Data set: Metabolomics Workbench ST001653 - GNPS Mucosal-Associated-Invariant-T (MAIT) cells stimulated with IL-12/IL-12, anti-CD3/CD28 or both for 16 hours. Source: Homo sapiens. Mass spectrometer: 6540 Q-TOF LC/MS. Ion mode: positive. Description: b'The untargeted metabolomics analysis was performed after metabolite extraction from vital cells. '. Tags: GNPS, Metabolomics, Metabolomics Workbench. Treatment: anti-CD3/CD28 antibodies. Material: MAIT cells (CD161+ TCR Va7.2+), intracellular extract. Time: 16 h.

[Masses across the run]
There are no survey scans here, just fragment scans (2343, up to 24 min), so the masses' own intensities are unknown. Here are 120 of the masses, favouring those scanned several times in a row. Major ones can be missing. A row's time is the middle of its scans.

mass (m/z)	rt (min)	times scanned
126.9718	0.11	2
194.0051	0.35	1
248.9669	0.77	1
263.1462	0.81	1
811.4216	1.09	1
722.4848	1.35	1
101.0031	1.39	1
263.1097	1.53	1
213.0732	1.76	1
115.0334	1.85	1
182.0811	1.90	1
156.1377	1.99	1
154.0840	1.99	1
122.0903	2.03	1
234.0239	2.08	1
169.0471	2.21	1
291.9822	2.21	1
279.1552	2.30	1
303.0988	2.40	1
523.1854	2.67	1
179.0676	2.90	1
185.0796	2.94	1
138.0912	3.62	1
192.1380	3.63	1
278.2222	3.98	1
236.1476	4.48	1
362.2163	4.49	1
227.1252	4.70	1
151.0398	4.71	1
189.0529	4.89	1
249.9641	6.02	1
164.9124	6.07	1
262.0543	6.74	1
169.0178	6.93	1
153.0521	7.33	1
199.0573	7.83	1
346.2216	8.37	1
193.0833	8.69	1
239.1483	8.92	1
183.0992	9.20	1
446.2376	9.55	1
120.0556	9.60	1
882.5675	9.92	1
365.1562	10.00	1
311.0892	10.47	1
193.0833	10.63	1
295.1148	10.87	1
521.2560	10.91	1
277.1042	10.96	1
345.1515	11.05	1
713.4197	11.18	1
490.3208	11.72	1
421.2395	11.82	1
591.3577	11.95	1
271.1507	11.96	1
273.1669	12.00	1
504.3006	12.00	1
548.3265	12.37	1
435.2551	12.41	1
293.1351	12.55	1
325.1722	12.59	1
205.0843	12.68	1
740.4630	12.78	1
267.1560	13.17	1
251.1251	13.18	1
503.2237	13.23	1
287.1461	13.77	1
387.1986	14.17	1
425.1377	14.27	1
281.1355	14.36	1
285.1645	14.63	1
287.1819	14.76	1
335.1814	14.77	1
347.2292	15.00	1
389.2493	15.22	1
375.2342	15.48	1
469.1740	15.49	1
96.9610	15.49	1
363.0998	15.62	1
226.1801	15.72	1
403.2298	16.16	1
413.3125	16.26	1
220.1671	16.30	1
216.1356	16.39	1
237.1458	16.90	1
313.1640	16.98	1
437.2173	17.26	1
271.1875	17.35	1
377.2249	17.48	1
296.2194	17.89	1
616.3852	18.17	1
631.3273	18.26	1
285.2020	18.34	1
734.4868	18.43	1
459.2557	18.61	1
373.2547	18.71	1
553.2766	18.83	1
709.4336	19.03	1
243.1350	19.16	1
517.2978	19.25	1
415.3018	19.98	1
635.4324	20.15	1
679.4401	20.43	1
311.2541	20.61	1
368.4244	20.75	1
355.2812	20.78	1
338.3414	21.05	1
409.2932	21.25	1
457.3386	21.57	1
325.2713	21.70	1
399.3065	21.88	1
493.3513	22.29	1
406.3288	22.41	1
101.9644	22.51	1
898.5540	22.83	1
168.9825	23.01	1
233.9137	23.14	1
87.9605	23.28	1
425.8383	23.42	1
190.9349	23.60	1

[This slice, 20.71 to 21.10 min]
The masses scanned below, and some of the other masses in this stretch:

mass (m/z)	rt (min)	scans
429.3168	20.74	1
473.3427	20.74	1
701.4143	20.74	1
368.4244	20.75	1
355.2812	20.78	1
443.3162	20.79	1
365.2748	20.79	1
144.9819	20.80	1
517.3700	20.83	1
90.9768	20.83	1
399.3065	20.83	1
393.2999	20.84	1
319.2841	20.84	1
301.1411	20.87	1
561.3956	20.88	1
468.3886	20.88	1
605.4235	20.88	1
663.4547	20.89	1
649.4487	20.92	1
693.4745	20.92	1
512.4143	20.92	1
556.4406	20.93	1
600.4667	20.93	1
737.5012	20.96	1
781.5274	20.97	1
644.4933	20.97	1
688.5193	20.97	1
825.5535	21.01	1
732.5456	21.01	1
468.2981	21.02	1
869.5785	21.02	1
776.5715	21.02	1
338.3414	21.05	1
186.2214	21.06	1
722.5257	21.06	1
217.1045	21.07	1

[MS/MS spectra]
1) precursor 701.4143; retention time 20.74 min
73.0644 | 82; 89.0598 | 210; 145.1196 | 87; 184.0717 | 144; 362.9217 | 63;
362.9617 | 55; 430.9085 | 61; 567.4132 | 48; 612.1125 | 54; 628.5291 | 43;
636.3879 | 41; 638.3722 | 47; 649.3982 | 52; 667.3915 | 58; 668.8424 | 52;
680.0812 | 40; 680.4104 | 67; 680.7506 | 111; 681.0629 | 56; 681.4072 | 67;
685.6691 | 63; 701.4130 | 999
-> Losses from the precursor: HF to 681.4072. Small ions: 89.0598 C4H9O2+. Formula: undetermined. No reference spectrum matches.

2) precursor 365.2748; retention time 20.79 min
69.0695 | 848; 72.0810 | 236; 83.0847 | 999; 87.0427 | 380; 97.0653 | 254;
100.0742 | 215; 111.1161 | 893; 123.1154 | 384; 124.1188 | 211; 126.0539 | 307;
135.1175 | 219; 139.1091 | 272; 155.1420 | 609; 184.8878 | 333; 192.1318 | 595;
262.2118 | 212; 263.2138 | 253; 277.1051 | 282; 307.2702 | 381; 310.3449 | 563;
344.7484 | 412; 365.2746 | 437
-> Small ions: 111.1161 C8H15+, 97.0653 C6H9O+, 83.0847 C6H11+, 72.0810 C4H10N+, 69.0695 C5H9+. Formula: undetermined. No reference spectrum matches.

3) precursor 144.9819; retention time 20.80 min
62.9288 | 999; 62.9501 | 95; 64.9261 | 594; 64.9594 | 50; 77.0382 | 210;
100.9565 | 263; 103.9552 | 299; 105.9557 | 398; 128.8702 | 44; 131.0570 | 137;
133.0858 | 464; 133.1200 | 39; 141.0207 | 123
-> Likely inorganic or metal-containing ion. Estimated probability 0.80.

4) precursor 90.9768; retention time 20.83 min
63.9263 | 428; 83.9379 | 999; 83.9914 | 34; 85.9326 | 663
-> Likely salt cluster ion. Estimated probability 0.80.

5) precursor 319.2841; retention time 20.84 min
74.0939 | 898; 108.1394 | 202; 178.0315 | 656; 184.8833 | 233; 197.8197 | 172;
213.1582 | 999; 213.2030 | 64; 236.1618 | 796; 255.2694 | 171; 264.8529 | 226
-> Ion formula C18H39O4+; adduct and structure open. A better scan would help confirm this. Much of the strong signal is not assigned to this ion.

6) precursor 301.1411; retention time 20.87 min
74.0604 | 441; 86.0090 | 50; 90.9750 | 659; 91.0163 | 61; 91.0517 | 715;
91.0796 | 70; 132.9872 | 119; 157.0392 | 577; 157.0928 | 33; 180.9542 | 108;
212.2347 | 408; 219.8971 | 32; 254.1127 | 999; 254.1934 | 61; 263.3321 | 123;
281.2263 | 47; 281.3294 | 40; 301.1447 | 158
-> Tentative composition C16H22NaO4+. A better scan would help confirm this. Much of the strong signal is not assigned to this ion.

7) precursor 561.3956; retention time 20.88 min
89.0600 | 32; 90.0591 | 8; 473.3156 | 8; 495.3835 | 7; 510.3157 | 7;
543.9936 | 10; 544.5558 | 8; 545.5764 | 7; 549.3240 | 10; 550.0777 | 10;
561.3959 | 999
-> [M+Na]+ of C28H58O9; a weak lead is Octaethylene glycol monododecyl ether, CCCCCCCCCCCCOCCOCCOCCOCCOCCOCCOCCOCCO or something close to it.

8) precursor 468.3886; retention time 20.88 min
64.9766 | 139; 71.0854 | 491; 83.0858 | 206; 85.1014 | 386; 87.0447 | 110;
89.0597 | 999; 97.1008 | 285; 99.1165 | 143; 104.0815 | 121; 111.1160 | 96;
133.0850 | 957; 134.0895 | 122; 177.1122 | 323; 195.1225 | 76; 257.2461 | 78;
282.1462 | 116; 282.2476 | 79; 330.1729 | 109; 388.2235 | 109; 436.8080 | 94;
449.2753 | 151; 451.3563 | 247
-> [M+NH4]+ of C24H50O7; a weak lead is Hexaethylene glycol monododecyl ether, CCCCCCCCCCCCOCCOCCOCCOCCOCCOCCO or something close to it. Estimated probability 0.52. Likely class: Organooxygen compounds.
Peak assignments: 71.0854 = C5H11+ | 83.0858 = C6H11+ | 85.1014 = C6H13+ | 87.0447 = C4H7O2+ | 97.1008 = C7H13+ | 99.1165 = C7H15+ | 111.1160 = C8H15+ | 195.1225 = C8H19O5+ | 257.2461 = C16H33O2+

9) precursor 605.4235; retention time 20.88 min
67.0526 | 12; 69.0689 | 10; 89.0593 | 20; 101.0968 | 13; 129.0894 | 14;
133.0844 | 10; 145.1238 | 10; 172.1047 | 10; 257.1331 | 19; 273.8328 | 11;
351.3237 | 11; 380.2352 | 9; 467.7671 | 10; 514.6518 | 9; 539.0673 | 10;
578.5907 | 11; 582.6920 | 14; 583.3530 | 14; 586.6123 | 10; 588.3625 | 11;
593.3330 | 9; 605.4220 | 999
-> [M+Na]+ of C30H62O10; probably Polidocanol, CCCCCCCCCCCCOCCOCCOCCOCCOCCOCCOCCOCCOCCO or a near isomer.

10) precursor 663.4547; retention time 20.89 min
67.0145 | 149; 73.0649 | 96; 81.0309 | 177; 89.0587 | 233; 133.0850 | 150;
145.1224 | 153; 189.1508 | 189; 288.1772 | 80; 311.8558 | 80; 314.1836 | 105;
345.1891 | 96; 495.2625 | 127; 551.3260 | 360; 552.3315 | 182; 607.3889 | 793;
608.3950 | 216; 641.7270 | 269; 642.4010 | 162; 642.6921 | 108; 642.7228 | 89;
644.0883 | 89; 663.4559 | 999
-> [M+H]+ of C42H63O4P; a weak lead is Tris(2,4-di-tert-butylphenyl)phosphate, CC(C)(C)c1ccc(OP(=O)(Oc2ccc(C(C)(C)C)cc2C(C)(C)C)Oc2ccc(C(C)(C)C)cc2C(C)(C)C)c(C(C)(C)C)c1 or something close to it.

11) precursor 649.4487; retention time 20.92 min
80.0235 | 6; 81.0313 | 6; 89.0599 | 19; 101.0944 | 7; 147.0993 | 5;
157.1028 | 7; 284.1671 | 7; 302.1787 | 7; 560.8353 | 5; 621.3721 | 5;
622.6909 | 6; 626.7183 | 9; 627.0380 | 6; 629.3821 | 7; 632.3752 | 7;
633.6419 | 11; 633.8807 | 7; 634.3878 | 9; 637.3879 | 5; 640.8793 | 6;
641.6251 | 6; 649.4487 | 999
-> Ion formula C32H66NaO11+; adduct and structure open. This ion alone may not settle the call.

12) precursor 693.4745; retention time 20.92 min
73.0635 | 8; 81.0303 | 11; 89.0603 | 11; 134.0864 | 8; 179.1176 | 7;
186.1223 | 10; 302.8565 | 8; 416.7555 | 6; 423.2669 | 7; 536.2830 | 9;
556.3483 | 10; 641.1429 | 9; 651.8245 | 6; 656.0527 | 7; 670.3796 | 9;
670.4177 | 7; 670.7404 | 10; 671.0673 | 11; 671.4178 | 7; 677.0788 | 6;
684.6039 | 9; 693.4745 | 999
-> Ion formula C34H70NaO12+; adduct and structure open. This ion alone may not settle the call.

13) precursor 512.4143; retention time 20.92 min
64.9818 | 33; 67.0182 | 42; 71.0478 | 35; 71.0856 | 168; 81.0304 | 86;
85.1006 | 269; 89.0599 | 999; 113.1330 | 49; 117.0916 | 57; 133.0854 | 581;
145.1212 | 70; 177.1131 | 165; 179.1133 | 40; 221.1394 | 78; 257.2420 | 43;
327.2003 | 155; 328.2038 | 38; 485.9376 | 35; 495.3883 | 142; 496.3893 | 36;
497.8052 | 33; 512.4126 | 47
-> [M+NH4]+ of C26H54O8; a weak lead is Dodecylheptaglycol, CCCCCCCCCCCCOCCOCCOCCOCCOCCOCCOCCO or something close to it. Estimated probability 0.68. Likely class: Organooxygen compounds.
Peak assignments: 67.0182 = C4H3O+ | 71.0856 = C5H11+ | 85.1006 = C6H13+ | 89.0599 = C4H9O2+ | 113.1330 = C8H17+ | 117.0916 = C6H13O2+ | 133.0854 = C6H13O3+ | 145.1212 = C8H17O2+ | 327.2003 = C14H31O8+ | 495.3883 = C26H55O8+ | 512.4126 = C26H58NO8+ precursor

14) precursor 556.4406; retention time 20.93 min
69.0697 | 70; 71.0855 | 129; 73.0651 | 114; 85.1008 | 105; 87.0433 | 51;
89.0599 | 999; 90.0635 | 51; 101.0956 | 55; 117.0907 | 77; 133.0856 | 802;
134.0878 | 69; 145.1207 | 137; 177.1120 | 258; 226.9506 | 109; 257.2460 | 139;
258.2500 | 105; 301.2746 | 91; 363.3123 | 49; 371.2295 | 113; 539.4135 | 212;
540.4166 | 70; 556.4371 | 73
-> Elutes with scan 7, and the two masses fit one molecule, C28H58O9, as [M+Na]+ there and [M+NH4]+ here. [M+NH4]+ of C28H58O9; a weak lead is Octaethylene glycol monododecyl ether, CCCCCCCCCCCCOCCOCCOCCOCCOCCOCCOCCOCCO or something close to it. Estimated probability 0.54. Likely class: Organooxygen compounds.
Peak assignments: 69.0697 = C5H9+ | 71.0855 = C5H11+ | 73.0651 = C4H9O+ | 85.1008 = C6H13+ | 87.0433 = C4H7O2+ | 89.0599 = C4H9O2+ | 101.0956 = C6H13O+ | 117.0907 = C6H13O2+ | 133.0856 = C6H13O3+ | 177.1120 = C8H17O4+ | 257.2460 = C16H33O2+ | 301.2746 = C18H37O3+ | 539.4135 = C28H59O9+ | 556.4371 = C28H62NO9+ precursor

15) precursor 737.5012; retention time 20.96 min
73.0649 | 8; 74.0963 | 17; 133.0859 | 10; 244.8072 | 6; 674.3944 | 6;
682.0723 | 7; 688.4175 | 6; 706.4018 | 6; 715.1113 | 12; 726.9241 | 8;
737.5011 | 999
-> Tentative composition C36H74NaO13+. A better scan would help confirm this.

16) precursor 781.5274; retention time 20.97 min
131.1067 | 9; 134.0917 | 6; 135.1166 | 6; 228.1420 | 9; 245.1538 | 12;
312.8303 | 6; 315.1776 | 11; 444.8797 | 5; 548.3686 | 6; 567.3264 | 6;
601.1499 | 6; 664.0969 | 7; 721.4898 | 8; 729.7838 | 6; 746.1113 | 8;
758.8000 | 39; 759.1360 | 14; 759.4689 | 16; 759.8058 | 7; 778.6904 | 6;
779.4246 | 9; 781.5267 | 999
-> Tentative composition C38H78NaO14+. This ion alone may not settle the call.

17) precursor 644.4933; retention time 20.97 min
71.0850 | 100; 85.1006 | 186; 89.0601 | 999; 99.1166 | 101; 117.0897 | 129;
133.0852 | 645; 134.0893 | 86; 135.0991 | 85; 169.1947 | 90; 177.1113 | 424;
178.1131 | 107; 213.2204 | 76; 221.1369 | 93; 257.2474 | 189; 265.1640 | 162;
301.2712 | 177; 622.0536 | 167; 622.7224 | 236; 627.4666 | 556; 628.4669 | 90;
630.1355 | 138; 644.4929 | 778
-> Likely formula C32H66O11 ([M+NH4]+, ion C32H70NO11+). A better scan would help confirm this. Estimated probability 0.80.
Peak assignments: 71.0850 = C5H11+ | 85.1006 = C6H13+ | 89.0601 = C4H9O2+ | 99.1166 = C7H15+ | 117.0897 = C6H13O2+ | 133.0852 = C6H13O3+ | 169.1947 = C12H25+ | 177.1113 = C8H17O4+ | 213.2204 = C14H29O+ | 221.1369 = C10H21O5+ | 257.2474 = C16H33O2+ | 265.1640 = C12H25O6+ | 301.2712 = C18H37O3+ | 627.4666 = C32H67O11+ | 644.4929 = C32H70NO11+ precursor
Possible structures for C32H66O11 [M+NH4]+ (probability): 0.39 CCCCCCCCCCCCOCCOCCOCCOCCOCCOCCOCCOCCOCCOCCO | 0.07 CCCCCCCOCCOCCOCCOCCOCCOCCOCCOCCOCCOCCOCCCCC | 0.03 CCCCCCOCCOCCOCCOCCOCCOCCOCCOCCOCCOCCOCCCCCC | 0.51 something else

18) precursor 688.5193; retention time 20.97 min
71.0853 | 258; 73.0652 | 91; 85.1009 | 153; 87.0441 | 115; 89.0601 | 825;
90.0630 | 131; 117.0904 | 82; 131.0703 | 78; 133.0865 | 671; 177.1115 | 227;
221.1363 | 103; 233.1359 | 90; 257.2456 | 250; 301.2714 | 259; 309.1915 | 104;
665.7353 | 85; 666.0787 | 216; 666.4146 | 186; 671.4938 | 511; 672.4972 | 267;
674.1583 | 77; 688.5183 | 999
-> Likely formula C34H70O12 ([M+NH4]+, ion C34H74NO12+). Estimated probability 0.84. Likely class: Organooxygen compounds.
Peak assignments: 71.0853 = C5H11+ | 73.0652 = C4H9O+ | 85.1009 = C6H13+ | 87.0441 = C4H7O2+ | 89.0601 = C4H9O2+ | 117.0904 = C6H13O2+ | 131.0703 = C6H11O3+ | 133.0865 = C6H13O3+ | 177.1115 = C8H17O4+ | 257.2456 = C16H33O2+ | 301.2714 = C18H37O3+ | 309.1915 = C14H29O7+ | 671.4938 = C34H71O12+ | 688.5183 = C34H74NO12+ precursor
Possible structures for C34H70O12 [M+NH4]+ (probability): 0.48 CCCCCCCCCCCCOCCOCCOCCOCCOCCOCCOCCOCCOCCOCCOCCO | 0.52 something else

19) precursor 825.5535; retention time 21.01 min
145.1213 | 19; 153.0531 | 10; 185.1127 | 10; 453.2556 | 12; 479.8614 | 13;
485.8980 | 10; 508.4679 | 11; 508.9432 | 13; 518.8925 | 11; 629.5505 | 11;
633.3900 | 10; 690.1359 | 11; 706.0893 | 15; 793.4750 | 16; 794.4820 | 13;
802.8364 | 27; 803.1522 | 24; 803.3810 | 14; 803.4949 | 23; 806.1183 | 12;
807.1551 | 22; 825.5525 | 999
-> Tentative composition C40H82NaO15+. This ion alone may not settle the call.

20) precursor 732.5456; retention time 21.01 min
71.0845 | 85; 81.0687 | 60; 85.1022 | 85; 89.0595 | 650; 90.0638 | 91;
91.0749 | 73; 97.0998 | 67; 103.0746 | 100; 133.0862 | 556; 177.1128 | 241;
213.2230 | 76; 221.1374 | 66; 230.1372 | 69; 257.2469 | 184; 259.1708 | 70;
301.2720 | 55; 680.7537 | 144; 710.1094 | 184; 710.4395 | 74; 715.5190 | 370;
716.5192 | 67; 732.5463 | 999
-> [M+NH4]+ of C36H74O13; a weak lead is CCCCCCCCCCCCOCCOCCOCCOCCOCCOCCOCCOCCOCCOCCOCCOCCO or something close to it. Estimated probability 0.51. Likely class: Organooxygen compounds.
Peak assignments: 71.0845 = C5H11+ | 81.0687 = C6H9+ | 89.0595 = C4H9O2+ | 91.0749 = C4H11O2+ | 103.0746 = C5H11O2+ | 133.0862 = C6H13O3+ | 221.1374 = C10H21O5+ | 230.1372 = C11H20NO4+ | 257.2469 = C16H33O2+ | 301.2720 = C18H37O3+ | 715.5190 = C36H75O13+ | 732.5463 = C36H78NO13+ precursor
Possible structures for C36H74O13 [M+NH4]+ (probability): 0.31 CCCCCCCCCCCCOCCOCCOCCOCCOCCOCCOCCOCCOCCOCCOCCOCCO | 0.69 something else

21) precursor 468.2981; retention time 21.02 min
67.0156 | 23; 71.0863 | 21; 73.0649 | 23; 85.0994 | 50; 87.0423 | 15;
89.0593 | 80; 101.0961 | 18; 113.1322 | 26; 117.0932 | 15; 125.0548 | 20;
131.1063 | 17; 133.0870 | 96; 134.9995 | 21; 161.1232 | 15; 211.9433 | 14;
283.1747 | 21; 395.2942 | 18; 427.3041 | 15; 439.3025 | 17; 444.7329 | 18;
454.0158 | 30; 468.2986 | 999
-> Small ions: 113.1322 C8H17+, 101.0961 C6H13O+, 89.0593 C4H9O2+, 73.0649 C4H9O+, 71.0863 C5H11+. Formula: undetermined. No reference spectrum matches.

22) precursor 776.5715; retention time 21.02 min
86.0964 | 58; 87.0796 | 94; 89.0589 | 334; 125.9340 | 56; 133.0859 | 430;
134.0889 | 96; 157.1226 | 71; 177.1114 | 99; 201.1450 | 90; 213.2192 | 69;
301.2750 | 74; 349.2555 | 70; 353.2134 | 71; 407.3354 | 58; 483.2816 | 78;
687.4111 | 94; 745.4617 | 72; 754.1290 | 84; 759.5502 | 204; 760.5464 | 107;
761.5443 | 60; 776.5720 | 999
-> Tentative composition C38H82NO14+. A better scan would help confirm this.

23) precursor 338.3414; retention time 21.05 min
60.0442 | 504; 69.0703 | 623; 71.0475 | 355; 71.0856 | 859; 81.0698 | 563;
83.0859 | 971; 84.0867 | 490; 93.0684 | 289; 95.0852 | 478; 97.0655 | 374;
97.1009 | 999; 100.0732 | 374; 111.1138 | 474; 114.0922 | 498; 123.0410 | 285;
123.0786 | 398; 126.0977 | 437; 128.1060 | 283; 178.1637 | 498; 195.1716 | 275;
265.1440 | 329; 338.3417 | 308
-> Ion formula C22H44NO+; adduct and structure open.

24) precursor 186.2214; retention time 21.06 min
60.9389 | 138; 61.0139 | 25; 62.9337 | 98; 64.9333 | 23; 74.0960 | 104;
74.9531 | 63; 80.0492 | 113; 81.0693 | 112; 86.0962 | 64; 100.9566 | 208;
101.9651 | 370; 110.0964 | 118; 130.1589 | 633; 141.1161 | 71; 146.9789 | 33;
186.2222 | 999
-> Ion formula C12H28N+; adduct and structure open.

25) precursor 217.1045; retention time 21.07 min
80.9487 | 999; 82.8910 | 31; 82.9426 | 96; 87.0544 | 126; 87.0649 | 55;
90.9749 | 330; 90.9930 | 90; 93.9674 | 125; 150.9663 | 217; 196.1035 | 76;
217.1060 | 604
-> Likely inorganic or metal-containing ion. Estimated probability 0.80.

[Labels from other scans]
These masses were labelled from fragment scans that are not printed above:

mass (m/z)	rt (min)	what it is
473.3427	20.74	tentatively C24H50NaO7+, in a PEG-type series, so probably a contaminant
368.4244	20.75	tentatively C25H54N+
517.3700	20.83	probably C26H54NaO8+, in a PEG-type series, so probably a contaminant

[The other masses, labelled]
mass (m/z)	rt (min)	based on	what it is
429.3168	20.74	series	likely an ethoxylated polymer, in a series with steps of C2H4O
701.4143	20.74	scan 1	unassigned
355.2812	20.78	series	likely an ethoxylated polymer, in a series with steps of C2H4O
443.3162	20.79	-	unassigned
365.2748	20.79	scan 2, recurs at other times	unassigned (perhaps background, or a peak's tail)
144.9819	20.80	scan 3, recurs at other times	probably an inorganic or metal-containing ion (perhaps background, or a peak's tail)
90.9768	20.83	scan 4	probably a salt cluster ion
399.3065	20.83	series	likely an ethoxylated polymer, in a series with steps of C2H4O
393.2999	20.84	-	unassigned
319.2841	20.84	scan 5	probably C18H39O4+ (the spectrum may be mixed)
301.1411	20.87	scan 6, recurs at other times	tentatively C16H22NaO4+ (the spectrum may be mixed) (perhaps background, or a peak's tail)
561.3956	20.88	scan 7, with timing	probably [M+Na]+ of the molecule that gives 556.4406 (tentatively Octaethylene glycol monododecyl ether or an isomer), usually a lab contaminant
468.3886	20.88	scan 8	tentatively Hexaethylene glycol monododecyl ether or an isomer, C24H50O7 [M+NH4]+, usually a lab contaminant
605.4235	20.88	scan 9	likely Polidocanol or an isomer, C30H62O10 [M+Na]+, usually a lab contaminant
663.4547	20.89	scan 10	tentatively Tris(2,4-di-tert-butylphenyl)phosphate or an isomer, C42H63O4P [M+H]+, usually a lab contaminant
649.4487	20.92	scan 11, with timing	probably [M+Na]+ of the molecule that gives 644.4933 (C32H66O11), in a PEG-type series, so probably a contaminant
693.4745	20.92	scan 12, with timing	probably [M+Na]+ of the molecule that gives 688.5193 (C34H70O12), in a PEG-type series, so probably a contaminant
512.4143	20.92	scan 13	tentatively Dodecylheptaglycol or an isomer, C26H54O8 [M+NH4]+, usually a lab contaminant
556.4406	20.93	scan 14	tentatively Octaethylene glycol monododecyl ether or an isomer, C28H58O9 [M+NH4]+, usually a lab contaminant
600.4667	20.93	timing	probably [M+NH4]+ of the molecule that gives 605.4235 (likely Polidocanol or an isomer), usually a lab contaminant
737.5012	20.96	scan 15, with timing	probably [M+Na]+ of the molecule that gives 732.5456 (C36H74O13), usually a lab contaminant
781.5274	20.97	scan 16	tentatively C38H78NaO14+, in a PEG-type series, so probably a contaminant
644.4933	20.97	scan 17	probably C32H66O11 [M+NH4]+, in a PEG-type series, so probably a contaminant
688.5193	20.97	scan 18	probably C34H70O12 [M+NH4]+, in a PEG-type series, so probably a contaminant
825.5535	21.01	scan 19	tentatively C40H82NaO15+, in a PEG-type series, so probably a contaminant
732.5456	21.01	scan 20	tentatively CCCCCCCCCCCCOCCOCCOCCOCCOCCOCCOCCOCCOCCOCCOCCOCCO or an isomer, C36H74O13 [M+NH4]+, usually a lab contaminant
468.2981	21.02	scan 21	unassigned
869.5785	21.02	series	likely an ethoxylated polymer, in a series with steps of C2H4O
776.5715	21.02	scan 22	tentatively C38H82NO14+, in a PEG-type series, so probably a contaminant
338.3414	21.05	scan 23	probably C22H44NO+
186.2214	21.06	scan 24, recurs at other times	probably C12H28N+ (perhaps background, or a peak's tail)
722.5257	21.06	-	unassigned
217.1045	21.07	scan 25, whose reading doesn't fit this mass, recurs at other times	unassigned (perhaps background, or a peak's tail)

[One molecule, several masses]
- At 20.88 min, 2 masses probably come from one molecule, likely Polidocanol or an isomer (C30H62O10), usually a lab contaminant: 605.4235 [M+Na]+ and 600.4667 [M+NH4]+.
- At 20.93 min, 2 masses probably come from one molecule, tentatively Octaethylene glycol monododecyl ether or an isomer (C28H58O9), usually a lab contaminant: 556.4406 [M+NH4]+ and 561.3956 [M+Na]+.
- At 20.97 min, 2 masses probably come from one molecule, C32H66O11, in a PEG-type series, so probably a contaminant: 644.4933 [M+NH4]+ and 649.4487 [M+Na]+.
- At 20.97 min, 2 masses probably come from one molecule, C34H70O12, in a PEG-type series, so probably a contaminant: 688.5193 [M+NH4]+ and 693.4745 [M+Na]+.
- At 21.01 min, 2 masses probably come from one molecule, tentatively CCCCCCCCCCCCOCCOCCOCCOCCOCCOCCOCCOCCOCCOCCOCCOCCO or an isomer (C36H74O13), usually a lab contaminant: 732.5456 [M+NH4]+ and 737.5012 [M+Na]+.